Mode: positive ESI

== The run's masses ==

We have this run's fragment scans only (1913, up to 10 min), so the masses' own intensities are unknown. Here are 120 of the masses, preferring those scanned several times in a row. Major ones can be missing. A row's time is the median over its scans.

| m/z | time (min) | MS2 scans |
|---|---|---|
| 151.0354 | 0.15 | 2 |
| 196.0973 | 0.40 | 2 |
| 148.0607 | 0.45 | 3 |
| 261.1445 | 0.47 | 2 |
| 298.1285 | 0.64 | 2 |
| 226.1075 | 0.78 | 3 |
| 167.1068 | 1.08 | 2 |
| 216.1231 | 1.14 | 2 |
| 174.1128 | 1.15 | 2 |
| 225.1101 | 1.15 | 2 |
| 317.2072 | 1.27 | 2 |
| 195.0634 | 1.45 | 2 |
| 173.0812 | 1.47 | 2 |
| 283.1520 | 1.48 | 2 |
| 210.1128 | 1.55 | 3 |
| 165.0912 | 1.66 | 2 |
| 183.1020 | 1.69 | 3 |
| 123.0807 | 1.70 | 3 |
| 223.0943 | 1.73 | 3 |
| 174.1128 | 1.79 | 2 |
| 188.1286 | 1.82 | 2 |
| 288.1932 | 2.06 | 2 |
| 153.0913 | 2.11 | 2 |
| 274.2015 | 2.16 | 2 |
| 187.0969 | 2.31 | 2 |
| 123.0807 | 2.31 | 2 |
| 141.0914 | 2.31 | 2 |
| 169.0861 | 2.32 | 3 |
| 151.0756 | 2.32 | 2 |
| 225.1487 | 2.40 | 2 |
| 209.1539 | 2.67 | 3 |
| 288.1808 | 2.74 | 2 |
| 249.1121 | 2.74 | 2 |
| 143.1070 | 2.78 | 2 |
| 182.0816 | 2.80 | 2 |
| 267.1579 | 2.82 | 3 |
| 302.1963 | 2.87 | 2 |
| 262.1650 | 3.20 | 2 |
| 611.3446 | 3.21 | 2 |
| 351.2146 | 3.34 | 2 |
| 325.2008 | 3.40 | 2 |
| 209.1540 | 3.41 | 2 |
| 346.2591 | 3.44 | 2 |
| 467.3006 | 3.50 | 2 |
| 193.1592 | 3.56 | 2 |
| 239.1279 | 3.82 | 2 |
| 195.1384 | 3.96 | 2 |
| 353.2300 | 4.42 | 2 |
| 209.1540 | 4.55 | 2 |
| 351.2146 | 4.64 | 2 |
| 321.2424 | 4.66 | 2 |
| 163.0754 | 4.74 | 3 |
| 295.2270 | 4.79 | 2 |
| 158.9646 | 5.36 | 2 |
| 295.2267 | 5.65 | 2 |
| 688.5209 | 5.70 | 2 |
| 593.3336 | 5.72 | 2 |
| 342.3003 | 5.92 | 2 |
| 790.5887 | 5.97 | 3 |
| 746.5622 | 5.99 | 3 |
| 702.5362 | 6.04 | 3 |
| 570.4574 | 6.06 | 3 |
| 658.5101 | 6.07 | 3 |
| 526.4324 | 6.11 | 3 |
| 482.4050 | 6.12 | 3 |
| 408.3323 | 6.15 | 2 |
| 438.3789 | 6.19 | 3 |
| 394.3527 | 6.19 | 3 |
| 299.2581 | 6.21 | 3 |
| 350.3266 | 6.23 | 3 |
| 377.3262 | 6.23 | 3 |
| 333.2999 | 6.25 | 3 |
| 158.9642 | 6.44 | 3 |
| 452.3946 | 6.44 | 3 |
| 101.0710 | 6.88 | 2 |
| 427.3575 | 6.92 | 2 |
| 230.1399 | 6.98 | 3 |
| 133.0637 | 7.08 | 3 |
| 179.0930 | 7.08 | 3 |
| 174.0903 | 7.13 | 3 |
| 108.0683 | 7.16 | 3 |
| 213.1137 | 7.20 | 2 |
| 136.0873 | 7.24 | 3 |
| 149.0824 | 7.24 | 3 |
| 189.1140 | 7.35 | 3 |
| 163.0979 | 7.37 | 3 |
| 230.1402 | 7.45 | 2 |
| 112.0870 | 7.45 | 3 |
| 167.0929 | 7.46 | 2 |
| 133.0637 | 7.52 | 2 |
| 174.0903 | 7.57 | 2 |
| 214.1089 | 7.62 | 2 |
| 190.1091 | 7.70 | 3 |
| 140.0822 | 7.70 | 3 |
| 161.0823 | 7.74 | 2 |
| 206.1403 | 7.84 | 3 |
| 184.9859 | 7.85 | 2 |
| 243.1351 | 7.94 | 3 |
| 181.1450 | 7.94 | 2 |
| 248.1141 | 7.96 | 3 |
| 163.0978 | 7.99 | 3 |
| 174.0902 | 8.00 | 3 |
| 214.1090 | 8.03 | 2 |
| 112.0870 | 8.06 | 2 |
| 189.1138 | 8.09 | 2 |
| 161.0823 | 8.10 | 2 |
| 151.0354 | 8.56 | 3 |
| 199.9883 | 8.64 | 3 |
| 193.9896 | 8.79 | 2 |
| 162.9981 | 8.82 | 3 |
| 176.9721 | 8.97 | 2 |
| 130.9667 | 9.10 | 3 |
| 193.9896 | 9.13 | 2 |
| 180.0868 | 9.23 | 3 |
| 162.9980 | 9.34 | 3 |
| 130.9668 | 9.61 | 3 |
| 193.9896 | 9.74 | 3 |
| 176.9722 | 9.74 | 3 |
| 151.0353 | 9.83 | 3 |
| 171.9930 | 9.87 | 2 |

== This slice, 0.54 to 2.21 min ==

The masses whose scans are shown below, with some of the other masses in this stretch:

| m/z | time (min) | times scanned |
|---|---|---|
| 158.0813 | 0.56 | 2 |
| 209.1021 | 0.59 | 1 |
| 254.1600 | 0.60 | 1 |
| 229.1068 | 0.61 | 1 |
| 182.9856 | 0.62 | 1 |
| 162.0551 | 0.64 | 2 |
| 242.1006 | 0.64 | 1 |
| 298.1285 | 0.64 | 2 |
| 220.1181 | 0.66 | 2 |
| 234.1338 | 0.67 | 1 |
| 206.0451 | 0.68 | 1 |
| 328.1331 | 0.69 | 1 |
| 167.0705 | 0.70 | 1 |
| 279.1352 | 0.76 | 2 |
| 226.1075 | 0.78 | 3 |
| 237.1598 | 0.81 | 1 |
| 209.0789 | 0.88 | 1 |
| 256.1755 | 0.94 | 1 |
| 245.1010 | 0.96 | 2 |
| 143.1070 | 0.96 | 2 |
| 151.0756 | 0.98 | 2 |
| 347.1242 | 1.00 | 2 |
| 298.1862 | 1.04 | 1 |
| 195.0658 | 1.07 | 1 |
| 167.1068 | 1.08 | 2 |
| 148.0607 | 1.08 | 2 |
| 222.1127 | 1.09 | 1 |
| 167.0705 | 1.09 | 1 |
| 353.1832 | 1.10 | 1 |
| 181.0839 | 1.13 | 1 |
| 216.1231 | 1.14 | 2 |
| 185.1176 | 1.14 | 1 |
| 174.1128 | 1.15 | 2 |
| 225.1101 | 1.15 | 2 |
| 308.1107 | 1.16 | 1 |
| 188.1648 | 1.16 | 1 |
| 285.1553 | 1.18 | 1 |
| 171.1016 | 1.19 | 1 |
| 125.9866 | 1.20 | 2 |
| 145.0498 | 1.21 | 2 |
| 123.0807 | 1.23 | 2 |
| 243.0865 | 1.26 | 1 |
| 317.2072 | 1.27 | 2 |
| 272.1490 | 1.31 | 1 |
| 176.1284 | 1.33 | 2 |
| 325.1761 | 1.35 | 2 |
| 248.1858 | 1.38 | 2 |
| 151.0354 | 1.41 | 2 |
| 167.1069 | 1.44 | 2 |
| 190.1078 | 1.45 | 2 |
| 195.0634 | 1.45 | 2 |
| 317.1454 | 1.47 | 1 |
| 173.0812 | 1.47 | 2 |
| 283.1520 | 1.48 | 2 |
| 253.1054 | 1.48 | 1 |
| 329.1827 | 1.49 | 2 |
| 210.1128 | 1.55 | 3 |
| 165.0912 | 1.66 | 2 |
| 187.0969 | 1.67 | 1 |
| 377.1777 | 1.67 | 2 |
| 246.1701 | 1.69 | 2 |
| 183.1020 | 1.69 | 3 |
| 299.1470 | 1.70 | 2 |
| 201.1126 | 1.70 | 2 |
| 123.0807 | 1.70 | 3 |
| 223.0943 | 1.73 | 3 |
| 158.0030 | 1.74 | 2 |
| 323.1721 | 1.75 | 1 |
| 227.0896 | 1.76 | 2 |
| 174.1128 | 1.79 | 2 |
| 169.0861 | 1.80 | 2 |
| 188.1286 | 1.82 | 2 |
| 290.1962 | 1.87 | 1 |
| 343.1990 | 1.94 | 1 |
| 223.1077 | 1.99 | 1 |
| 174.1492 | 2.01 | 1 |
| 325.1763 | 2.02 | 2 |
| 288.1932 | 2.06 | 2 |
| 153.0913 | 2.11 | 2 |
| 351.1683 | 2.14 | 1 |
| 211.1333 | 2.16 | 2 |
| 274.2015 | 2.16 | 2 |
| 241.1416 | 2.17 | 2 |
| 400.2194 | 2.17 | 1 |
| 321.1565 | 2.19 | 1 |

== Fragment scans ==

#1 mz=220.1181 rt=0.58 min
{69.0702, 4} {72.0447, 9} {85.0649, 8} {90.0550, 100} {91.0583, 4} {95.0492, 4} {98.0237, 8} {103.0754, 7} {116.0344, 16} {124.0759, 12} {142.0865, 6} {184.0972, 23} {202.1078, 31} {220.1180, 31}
pantothenic acid, C9H17NO5, [M+H]+, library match (level 2). SMILES CC(C)(CO)C(O)C(=O)NCCC(=O)O.
Annotated peaks:
- 220.1180: precursor
- 202.1078: C9H16NO4+ (H2O lost)
- 184.0972: C9H14NO3+ (2 H2O lost)
- 142.0865: C7H12NO2+ (C2H6O3 lost)
- 124.0759: C7H10NO+
- 116.0344: C4H6NO3+ (*C(=O)NCCC(=O)O)
- 103.0754: C5H11O2+ (*C(O)C(C)(C)CO)
- 98.0237: C4H4NO2+
- 95.0492: C6H7O+
- 90.0550: C3H8NO2+ (C6H10O3 lost)
- 85.0649: C5H9O+ (C4H9NO4 lost)
- 72.0447: C3H6NO+ (C6H12O4 lost)
- 69.0702: C5H9+ (C4H9NO5 lost)

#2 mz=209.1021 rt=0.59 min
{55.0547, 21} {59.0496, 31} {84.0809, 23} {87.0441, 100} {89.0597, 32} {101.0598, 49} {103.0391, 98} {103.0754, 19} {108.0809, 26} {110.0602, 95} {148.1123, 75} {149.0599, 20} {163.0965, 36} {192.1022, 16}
Losses from the precursor: CH2O2 to 163.0965. Small ions: 110.0602 C6H8NO+, 108.0809 C7H10N+, 103.0754 C5H11O2+, 103.0391 C4H7O3+, 101.0598 C5H9O2+, 89.0597 C4H9O2+, 87.0441 C4H7O2+, 84.0809 C5H10N+, 59.0496 C3H7O+, 55.0547 C4H7+. Possible markers: 89.0597 (polyethylene glycol unit), 84.0809 (lysine or pipecolate immonium). No confident formula. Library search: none.

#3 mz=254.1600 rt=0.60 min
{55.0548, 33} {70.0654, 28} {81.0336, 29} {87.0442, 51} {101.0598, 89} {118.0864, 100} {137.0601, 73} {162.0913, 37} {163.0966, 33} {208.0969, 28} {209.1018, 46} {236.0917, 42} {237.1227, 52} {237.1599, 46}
Ion formula probably C10H24NO6+. This scan alone may not settle the call.
Annotated peaks:
- 209.1018: C8H17O6+ (C2H7N lost)
- 163.0966: C7H15O4+ (C3H9NO2 lost)
- 137.0601: C8H9O2+
- 118.0864: C5H12NO2+ (C5H12O4 lost)
- 101.0598: C5H9O2+
- 87.0442: C4H7O2+
- 81.0336: C5H5O+
- 70.0654: C4H8N+
- 55.0548: C4H7+

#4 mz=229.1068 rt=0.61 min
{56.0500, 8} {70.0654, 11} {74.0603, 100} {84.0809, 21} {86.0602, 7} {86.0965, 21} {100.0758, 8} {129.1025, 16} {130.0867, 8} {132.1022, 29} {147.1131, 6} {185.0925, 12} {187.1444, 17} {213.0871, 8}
Small ions: 147.1131 C6H15N2O2+, 100.0758 C5H10NO+, 86.0965 C5H12N+, 86.0602 C4H8NO+, 84.0809 C5H10N+, 74.0603 C3H8NO+, 70.0654 C4H8N+, 56.0500 C3H6N+. Possible markers: 86.0965 (leucine or isoleucine immonium), 84.0809 (lysine or pipecolate immonium). No confident formula. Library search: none.

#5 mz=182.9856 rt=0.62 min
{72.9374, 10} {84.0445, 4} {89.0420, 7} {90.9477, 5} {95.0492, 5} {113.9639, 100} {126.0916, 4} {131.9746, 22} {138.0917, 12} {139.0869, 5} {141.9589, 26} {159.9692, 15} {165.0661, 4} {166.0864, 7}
Likely inorganic or metal-containing ion.

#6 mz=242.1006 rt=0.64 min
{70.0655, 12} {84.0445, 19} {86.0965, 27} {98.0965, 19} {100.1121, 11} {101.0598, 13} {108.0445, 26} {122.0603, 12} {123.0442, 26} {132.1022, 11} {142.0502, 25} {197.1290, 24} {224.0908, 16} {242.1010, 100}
Appears at about the same time as scan 1, and the two masses fit one molecule, C9H17NO5, as [M+H]+ there and [M+Na]+ here. [M+Na]+ of C9H17NO5; best candidate, uncertain: pantothenic acid, CC(C)(CO)C(O)C(=O)NCCC(=O)O. This scan alone may not settle the call.
Annotated peaks:
- 242.1010: precursor
- 142.0502: C6H8NO3+
- 132.1022: C6H14NO2+ (C3H3NaO3 lost)
- 123.0442: C7H7O2+
- 122.0603: C7H8NO+
- 108.0445: C6H6NO+
- 101.0598: C5H9O2+ (C4H8NNaO3 lost)
- 100.1121: C6H14N+ (C3H3NaO5 lost)
- 98.0965: C6H12N+ (C3H5NaO5 lost)
- 86.0965: C5H12N+ (C4H5NaO5 lost)
- 84.0445: C4H6NO+ (C5H11NaO4 lost)
- 70.0655: C4H8N+ (C5H9NaO5 lost)
Chance of each structure for C9H17NO5 [M+Na]+:
- 0.52 pantothenic acid, CC(C)(CO)C(O)C(=O)NCCC(=O)O
- 0.48 not listed

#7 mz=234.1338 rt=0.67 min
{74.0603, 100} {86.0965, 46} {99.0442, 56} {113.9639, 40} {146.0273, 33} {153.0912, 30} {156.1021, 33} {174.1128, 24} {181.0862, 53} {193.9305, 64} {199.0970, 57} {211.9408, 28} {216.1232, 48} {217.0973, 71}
Ion formula probably C10H20NO5+.
Annotated peaks:
- 216.1232: C10H18NO4+ (H2O lost)
- 199.0970: C10H15O4+ (H2O + NH3 lost)
- 181.0862: C10H13O3+ (2 H2O + NH3 lost)
- 174.1128: C8H16NO3+ (C2H4O2 lost)
- 156.1021: C8H14NO2+ (C2H6O3 lost)
- 153.0912: C9H13O2+
- 99.0442: C5H7O2+ (C5H13NO3 lost)
- 86.0965: C5H12N+ (C5H8O5 lost)
- 74.0603: C3H8NO+ (C7H12O4 lost)

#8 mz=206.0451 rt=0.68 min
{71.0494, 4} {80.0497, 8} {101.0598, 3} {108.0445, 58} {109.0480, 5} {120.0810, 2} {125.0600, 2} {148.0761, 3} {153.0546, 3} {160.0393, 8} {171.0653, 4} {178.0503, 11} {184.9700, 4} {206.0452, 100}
Ion formula probably C10H8NO4+.
Annotated peaks:
- 206.0452: precursor
- 178.0503: C9H8NO3+ (CO lost)
- 160.0393: C9H6NO2+ (CH2O2 lost)
- 108.0445: C6H6NO+ (C4H2O3 lost)
Chance of each structure for C10H7NO4 [M+H]+:
- 0.05 N#CCC12C=CC(O1)C1C(=O)OC(=O)C12
- 0.05 7-amino-1,6-benzodioxocine-2,5-dione, Nc1cccc2c1OC(=O)C=CC(=O)O2
- 0.90 not listed

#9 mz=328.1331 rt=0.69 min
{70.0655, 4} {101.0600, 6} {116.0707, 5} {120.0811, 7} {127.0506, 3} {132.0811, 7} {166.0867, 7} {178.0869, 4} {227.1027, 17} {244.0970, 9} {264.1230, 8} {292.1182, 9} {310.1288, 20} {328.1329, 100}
Ion formula probably C14H22N3O4S+. This ion alone may not settle the call.
Annotated peaks:
- 328.1329: precursor
- 264.1230: C14H18NO4+ (H4N2S lost)
- 244.0970: C14H14NO3+
- 227.1027: C10H15N2O4+ (C4H7NS lost)
- 178.0869: C10H12NO2+ (C4H10N2O2S lost)
- 166.0867: C9H12NO2+ (C5H10N2O2S lost)
- 132.0811: C9H10N+ (C5H12N2O4S lost)
- 127.0506: C5H7N2O2+
- 120.0811: C8H10N+
- 116.0707: C5H10NO2+
- 101.0600: C5H9O2+
- 70.0655: C4H8N+

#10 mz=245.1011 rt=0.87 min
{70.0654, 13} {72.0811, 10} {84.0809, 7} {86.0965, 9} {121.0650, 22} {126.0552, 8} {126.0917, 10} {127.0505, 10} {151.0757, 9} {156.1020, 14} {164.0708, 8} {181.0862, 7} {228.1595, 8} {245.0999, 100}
Losses from the precursor: CH2O2 + H2O to 181.0862. Small ions: 127.0505 C5H7N2O2+, 126.0917 C7H12NO+, 126.0552 C6H8NO2+, 121.0650 C8H9O+, 86.0965 C5H12N+, 84.0809 C5H10N+, 72.0811 C4H10N+, 70.0654 C4H8N+. Possible markers: 86.0965 (leucine or isoleucine immonium), 84.0809 (lysine or pipecolate immonium), 70.0654 (proline immonium). No confident formula. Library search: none.

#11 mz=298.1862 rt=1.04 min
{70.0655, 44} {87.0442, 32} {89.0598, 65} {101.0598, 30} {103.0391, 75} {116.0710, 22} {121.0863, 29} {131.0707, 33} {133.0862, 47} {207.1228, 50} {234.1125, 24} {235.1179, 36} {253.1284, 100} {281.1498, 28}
Ion formula probably C12H28NO7+.
Annotated peaks:
- 253.1284: C10H21O7+ (C2H7N lost)
- 235.1179: C10H19O6+
- 207.1228: C9H19O5+ (C3H9NO2 lost)
- 133.0862: C6H13O3+ (C6H15NO4 lost)
- 131.0707: C6H11O3+
- 121.0863: C5H13O3+ (C7H15NO4 lost)
- 116.0710: C5H10NO2+
- 103.0391: C4H7O3+
- 101.0598: C5H9O2+
- 89.0598: C4H9O2+
- 87.0442: C4H7O2+
- 70.0655: C4H8N+

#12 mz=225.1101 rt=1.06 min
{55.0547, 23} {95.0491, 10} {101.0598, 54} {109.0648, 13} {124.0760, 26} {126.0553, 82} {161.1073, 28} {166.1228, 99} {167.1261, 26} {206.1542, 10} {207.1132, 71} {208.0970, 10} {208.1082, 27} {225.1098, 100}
Ion formula probably C10H18NaO4+. Some main peaks are unassigned, so the spectrum may be mixed.

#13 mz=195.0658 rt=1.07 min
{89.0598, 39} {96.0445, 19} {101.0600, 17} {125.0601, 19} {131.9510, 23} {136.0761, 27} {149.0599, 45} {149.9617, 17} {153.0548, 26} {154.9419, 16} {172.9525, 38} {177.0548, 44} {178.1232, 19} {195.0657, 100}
Losses from the precursor: H2O to 177.0548, C2H2O to 153.0548, CH2O2 to 149.0599. Small ions: 153.0548 C8H9O3+, 125.0601 C7H9O2+, 101.0600 C5H9O2+, 89.0598 C4H9O2+. Possible markers: 89.0598 (polyethylene glycol unit). No confident formula. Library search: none.

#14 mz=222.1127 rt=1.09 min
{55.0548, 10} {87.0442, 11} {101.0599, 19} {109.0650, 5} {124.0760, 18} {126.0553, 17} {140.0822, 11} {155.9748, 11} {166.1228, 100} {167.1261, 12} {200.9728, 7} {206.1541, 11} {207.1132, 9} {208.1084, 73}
Ion C12H16NO3+, likely [M+H]+ of C12H15NO3; structure open.
Annotated peaks:
- 166.1228: C10H16NO+ (C2O2 lost)
- 126.0553: C6H8NO2+ (C6H8O lost)
- 124.0760: C7H10NO+ (C5H6O2 lost)
- 109.0650: C7H9O+ (C5H7NO2 lost)
- 101.0599: C5H9O2+ (C7H7NO lost)
- 87.0442: C4H7O2+ (C8H9NO lost)
- 55.0548: C4H7+ (C8H9NO3 lost)

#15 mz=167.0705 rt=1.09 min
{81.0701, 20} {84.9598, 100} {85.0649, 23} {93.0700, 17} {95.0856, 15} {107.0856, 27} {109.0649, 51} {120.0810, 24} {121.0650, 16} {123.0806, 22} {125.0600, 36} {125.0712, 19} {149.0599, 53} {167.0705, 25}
Losses from the precursor: H2O to 149.0599, C2H2O to 125.0600, CO2 to 123.0806, C3H2O3 to 81.0701. Small ions: 125.0712 C6H9N2O+, 125.0600 C7H9O2+, 123.0806 C8H11O+, 121.0650 C8H9O+, 109.0649 C7H9O+, 107.0856 C8H11+, 95.0856 C7H11+, 93.0700 C7H9+, 85.0649 C5H9O+, 81.0701 C6H9+. No confident formula. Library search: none.

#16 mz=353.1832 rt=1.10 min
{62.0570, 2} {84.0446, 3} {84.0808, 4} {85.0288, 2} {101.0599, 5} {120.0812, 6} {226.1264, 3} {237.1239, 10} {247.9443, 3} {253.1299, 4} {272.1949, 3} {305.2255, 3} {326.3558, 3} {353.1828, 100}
Small ions: 120.0812 C8H10N+, 101.0599 C5H9O2+, 85.0288 C4H5O2+, 84.0808 C5H10N+, 84.0446 C4H6NO+. Possible markers: 120.0812 (phenylalanine immonium), 84.0808 (lysine or pipecolate immonium), 84.0446 (glutamate or glutamine fragment). No confident formula. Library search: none.

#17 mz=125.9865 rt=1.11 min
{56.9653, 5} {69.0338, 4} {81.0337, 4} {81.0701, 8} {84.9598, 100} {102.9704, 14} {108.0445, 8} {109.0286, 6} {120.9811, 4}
Likely calcium adduct ion: CaC3H4NO2+.

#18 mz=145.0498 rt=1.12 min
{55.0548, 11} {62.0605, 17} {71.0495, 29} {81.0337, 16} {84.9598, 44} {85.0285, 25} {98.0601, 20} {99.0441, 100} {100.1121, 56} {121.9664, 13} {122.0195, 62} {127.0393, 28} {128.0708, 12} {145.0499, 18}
The ion is C6H9O4+.

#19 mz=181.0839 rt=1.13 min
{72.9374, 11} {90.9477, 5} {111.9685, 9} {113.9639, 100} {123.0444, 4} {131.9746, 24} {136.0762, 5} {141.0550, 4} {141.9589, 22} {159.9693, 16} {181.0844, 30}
Likely inorganic or metal-containing ion.

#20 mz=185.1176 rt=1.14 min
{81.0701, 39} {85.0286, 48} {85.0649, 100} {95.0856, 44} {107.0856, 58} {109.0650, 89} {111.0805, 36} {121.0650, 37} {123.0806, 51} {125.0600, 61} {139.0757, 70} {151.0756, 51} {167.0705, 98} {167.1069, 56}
Losses from the precursor: H2O to 167.1069, C2H6O to 139.0757. Small ions: 139.0757 C8H11O2+, 125.0600 C7H9O2+, 123.0806 C8H11O+, 111.0805 C7H11O+, 109.0650 C7H9O+, 107.0856 C8H11+, 95.0856 C7H11+, 85.0649 C5H9O+, 85.0286 C4H5O2+, 81.0701 C6H9+. No confident formula. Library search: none.

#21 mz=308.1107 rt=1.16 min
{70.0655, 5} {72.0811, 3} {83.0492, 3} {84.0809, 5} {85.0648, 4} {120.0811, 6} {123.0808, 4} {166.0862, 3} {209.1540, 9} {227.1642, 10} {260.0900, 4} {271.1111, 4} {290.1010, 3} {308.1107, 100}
The ion is C13H19NNaO6+. This ion alone may not settle the call.
Annotated peaks:
- 308.1107: precursor
- 290.1010: C13H17NNaO5+ (H2O lost)
- 260.0900: C12H15NNaO4+ (CH4O2 lost)
- 166.0862: C9H12NO2+ (C4H7NaO4 lost)
- 123.0808: C8H11O+ (C5H8NNaO5 lost)
- 120.0811: C8H10N+ (C5H9NaO6 lost)
- 85.0648: C5H9O+
- 84.0809: C5H10N+
- 83.0492: C5H7O+
- 72.0811: C4H10N+
- 70.0655: C4H8N+

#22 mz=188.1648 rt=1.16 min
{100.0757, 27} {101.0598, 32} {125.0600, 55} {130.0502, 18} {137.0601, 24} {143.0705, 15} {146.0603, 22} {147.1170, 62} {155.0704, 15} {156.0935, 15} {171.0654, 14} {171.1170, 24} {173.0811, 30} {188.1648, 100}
The ion is C10H22NO2+. This scan alone may not settle the call. Some main peaks are unassigned, so the spectrum may be mixed.

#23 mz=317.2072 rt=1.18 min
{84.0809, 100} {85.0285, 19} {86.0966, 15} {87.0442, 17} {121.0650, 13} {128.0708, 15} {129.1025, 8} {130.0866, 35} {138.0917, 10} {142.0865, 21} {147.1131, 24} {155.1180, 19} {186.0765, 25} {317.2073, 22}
Ion C15H29N2O5+, likely [M+H]+ of C15H28N2O5; structure open. This scan alone may not settle the call.
Annotated peaks:
- 317.2073: precursor
- 186.0765: C8H12NO4+ (C7H17NO lost)
- 155.1180: C8H15N2O+ (C7H14O4 lost)
- 147.1131: C6H15N2O2+ (C9H14O3 lost)
- 142.0865: C7H12NO2+ (C8H17NO3 lost)
- 138.0917: C8H12NO+ (C7H17NO4 lost)
- 130.0866: C6H12NO2+ (C9H17NO3 lost)
- 129.1025: C6H13N2O+ (C9H16O4 lost)
- 128.0708: C6H10NO2+ (C9H19NO3 lost)
- 121.0650: C8H9O+
- 87.0442: C4H7O2+
- 86.0966: C5H12N+
- 85.0285: C4H5O2+
- 84.0809: C5H10N+

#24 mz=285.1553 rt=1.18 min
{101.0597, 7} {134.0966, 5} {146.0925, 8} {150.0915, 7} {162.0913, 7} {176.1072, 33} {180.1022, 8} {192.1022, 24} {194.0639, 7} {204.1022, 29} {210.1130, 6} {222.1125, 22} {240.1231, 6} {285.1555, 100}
Tentative formulas, best first: C12H21N4O4+, score 0.71. The first would be C12H20N4O4 as [M+H]+. If C12H21N4O4+: peaks explained: 210.1130 C11H16NO3+, 192.1022 C11H14NO2+, 180.1022 C10H14NO2+, 176.1072 C11H14NO+, 162.0913 C10H12NO+, 150.0915 C9H12NO+, 146.0925 C5H12N3O2+, 134.0966 C9H12N+, 101.0597 C5H9O2+. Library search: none.

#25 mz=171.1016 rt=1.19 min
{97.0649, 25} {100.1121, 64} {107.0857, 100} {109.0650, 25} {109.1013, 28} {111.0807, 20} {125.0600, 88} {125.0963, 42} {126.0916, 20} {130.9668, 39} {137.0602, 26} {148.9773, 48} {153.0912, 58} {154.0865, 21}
Losses from the precursor: H2O to 153.0912, CH2O2 to 125.0963, C2H6O to 125.0600, CH2O2 + H2O to 107.0857. Small ions: 126.0916 C7H12NO+, 125.0963 C8H13O+, 125.0600 C7H9O2+, 111.0807 C7H11O+, 109.1013 C8H13+, 109.0650 C7H9O+, 107.0857 C8H11+, 97.0649 C6H9O+. No confident formula. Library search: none.

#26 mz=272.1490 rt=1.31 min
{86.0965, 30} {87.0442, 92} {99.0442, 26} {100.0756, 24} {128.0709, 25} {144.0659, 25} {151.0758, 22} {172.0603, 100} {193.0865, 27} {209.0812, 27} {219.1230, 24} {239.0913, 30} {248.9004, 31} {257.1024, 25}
Ion formula probably C13H22NO5+. This ion alone may not settle the call.
Annotated peaks:
- 219.1230: C10H19O5+ (C3H3N lost)
- 209.0812: C11H13O4+
- 193.0865: C11H13O3+
- 172.0603: C7H10NO4+ (C6H12O lost)
- 151.0758: C9H11O2+ (C4H11NO3 lost)
- 144.0659: C6H10NO3+ (C7H12O2 lost)
- 128.0709: C6H10NO2+ (C7H12O3 lost)
- 100.0756: C5H10NO+ (C8H12O4 lost)
- 99.0442: C5H7O2+ (C8H15NO3 lost)
- 87.0442: C4H7O2+ (C9H15NO3 lost)
- 86.0965: C5H12N+ (C8H10O5 lost)

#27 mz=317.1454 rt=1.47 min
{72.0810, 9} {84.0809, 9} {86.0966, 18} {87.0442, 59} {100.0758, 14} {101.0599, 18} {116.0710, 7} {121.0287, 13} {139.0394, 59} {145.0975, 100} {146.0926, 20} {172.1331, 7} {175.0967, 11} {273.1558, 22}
Ion C12H21N4O6+, likely [M+H]+ of C12H20N4O6; structure open.
Annotated peaks:
- 273.1558: C11H21N4O4+ (CO2 lost)
- 175.0967: C8H15O4+ (C4H6N4O2 lost)
- 172.1331: C9H18NO2+ (C3H3N3O4 lost)
- 146.0926: C5H12N3O2+ (C7H9NO4 lost)
- 145.0975: C6H13N2O2+ (C6H8N2O4 lost)
- 139.0394: C7H7O3+ (C5H14N4O3 lost)
- 121.0287: C7H5O2+ (C5H16N4O4 lost)
- 116.0710: C5H10NO2+
- 101.0599: C5H9O2+
- 100.0758: C5H10NO+
- 87.0442: C4H7O2+
- 86.0966: C5H12N+
- 84.0809: C5H10N+
- 72.0810: C4H10N+

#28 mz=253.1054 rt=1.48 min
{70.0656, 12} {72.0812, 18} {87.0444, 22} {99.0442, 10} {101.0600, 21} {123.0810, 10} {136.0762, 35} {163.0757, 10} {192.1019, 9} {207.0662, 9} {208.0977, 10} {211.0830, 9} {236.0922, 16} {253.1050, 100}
Small ions: 136.0762 C8H10NO+, 123.0810 C8H11O+, 101.0600 C5H9O2+, 99.0442 C5H7O2+, 87.0444 C4H7O2+, 72.0812 C4H10N+, 70.0656 C4H8N+. Possible markers: 136.0762 (tyrosine immonium), 70.0656 (proline immonium). No confident formula. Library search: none.

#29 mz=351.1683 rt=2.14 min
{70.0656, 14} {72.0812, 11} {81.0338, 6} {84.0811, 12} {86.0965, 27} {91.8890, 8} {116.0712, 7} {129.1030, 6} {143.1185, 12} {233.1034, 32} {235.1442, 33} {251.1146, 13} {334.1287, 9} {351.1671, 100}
Small ions: 143.1185 C7H15N2O+, 129.1030 C6H13N2O+, 116.0712 C5H10NO2+, 86.0965 C5H12N+, 84.0811 C5H10N+, 81.0338 C5H5O+, 72.0812 C4H10N+, 70.0656 C4H8N+. Possible markers: 86.0965 (leucine or isoleucine immonium), 84.0811 (lysine or pipecolate immonium), 70.0656 (proline immonium). No confident formula. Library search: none.

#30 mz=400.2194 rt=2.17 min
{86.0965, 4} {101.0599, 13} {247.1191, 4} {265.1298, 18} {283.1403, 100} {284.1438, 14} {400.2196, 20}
Ion formula probably C16H34NO10+. This scan alone may not settle the call.

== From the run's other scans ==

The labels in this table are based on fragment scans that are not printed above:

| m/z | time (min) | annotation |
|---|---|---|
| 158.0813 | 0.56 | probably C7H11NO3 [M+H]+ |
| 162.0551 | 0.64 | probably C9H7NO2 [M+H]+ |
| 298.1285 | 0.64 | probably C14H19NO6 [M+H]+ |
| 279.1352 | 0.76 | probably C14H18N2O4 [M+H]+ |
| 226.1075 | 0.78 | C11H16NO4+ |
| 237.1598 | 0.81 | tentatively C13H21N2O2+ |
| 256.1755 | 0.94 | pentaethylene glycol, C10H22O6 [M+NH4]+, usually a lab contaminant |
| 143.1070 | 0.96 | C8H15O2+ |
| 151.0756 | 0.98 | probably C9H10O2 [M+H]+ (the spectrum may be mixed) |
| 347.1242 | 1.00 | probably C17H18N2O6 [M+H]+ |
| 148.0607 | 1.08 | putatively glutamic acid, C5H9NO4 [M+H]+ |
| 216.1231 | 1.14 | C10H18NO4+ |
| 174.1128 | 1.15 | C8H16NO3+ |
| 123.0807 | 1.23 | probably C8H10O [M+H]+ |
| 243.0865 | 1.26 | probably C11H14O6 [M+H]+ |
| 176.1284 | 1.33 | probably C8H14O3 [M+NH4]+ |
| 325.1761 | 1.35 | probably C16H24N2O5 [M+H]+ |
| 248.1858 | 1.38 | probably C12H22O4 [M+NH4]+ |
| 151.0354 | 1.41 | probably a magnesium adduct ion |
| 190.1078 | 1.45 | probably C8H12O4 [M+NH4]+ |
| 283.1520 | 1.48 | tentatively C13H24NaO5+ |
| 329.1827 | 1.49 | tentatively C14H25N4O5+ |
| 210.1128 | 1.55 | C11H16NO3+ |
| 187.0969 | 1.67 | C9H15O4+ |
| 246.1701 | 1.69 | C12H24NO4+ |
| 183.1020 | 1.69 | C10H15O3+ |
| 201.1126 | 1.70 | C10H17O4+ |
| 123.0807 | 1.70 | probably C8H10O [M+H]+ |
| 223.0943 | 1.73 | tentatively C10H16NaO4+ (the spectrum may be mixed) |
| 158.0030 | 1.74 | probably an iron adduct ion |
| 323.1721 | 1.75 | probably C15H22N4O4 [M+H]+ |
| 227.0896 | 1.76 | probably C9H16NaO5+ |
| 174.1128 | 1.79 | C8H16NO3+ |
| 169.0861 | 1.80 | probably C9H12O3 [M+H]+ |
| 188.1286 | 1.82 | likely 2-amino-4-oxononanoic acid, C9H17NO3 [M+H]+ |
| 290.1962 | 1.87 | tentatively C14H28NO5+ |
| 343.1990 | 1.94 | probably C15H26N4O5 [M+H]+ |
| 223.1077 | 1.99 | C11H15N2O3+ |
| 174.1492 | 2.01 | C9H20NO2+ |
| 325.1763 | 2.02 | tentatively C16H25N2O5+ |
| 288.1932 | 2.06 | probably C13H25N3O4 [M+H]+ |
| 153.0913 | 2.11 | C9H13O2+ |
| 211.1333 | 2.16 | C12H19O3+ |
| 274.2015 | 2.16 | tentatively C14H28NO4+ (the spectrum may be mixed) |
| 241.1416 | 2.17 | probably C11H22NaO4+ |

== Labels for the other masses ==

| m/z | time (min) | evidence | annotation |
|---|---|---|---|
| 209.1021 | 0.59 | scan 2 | not assigned |
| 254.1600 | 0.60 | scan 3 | tentatively C10H24NO6+ |
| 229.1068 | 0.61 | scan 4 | not assigned |
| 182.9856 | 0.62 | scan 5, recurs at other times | probably an inorganic or metal-containing ion (perhaps background, or a peak's tail) |
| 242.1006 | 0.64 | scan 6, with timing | probably [M+Na]+ of the molecule that gives 220.1181 (putatively pantothenic acid) |
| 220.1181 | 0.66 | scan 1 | putatively pantothenic acid, C9H17NO5 [M+H]+ |
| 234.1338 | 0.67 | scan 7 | tentatively C10H20NO5+ |
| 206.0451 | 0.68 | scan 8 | tentatively C10H8NO4+ |
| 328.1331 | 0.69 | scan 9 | tentatively C14H22N3O4S+ |
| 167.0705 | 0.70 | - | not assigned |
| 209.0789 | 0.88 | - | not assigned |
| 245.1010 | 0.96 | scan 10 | not assigned |
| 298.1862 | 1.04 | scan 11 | tentatively C12H28NO7+ |
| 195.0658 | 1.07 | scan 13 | not assigned |
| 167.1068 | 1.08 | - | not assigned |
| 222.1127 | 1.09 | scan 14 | probably C12H15NO3 [M+H]+ |
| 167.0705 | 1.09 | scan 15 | not assigned |
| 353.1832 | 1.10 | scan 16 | not assigned |
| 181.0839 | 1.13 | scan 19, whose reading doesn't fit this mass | not assigned |
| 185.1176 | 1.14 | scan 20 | not assigned |
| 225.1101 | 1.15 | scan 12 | tentatively C10H18NaO4+ (the spectrum may be mixed) |
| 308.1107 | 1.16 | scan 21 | probably C13H19NNaO6+ |
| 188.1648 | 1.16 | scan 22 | probably C10H22NO2+ (the spectrum may be mixed) |
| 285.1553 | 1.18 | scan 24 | not assigned |
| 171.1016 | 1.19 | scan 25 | not assigned |
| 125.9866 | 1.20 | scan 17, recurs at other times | probably a calcium adduct ion (perhaps background, or a peak's tail) |
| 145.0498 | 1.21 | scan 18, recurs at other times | probably C6H9O4+ (perhaps background, or a peak's tail) |
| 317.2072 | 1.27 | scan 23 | probably C15H28N2O5 [M+H]+ |
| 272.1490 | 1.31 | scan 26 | tentatively C13H22NO5+ |
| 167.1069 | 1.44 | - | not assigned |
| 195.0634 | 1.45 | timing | probably [M+Na]+ of the molecule that gives 190.1078 (C8H12O4) |
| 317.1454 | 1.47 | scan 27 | probably C12H20N4O6 [M+H]+ |
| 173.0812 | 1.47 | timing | probably [M+H]+ of the molecule that gives 190.1078 (C8H12O4) |
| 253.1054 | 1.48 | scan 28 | not assigned |
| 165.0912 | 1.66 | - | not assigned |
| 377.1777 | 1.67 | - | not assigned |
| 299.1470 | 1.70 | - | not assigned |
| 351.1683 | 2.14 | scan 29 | not assigned |
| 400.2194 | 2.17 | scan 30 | tentatively C16H34NO10+ |
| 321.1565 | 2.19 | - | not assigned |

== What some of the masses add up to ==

- At 0.66 min, 2 masses probably come from one molecule, putatively pantothenic acid (C9H17NO5): 220.1181 [M+H]+ and 242.1006 [M+Na]+.
- At 1.45 min, 3 masses probably come from one molecule, C8H12O4: 190.1078 [M+NH4]+, 173.0812 [M+H]+ and 195.0634 [M+Na]+.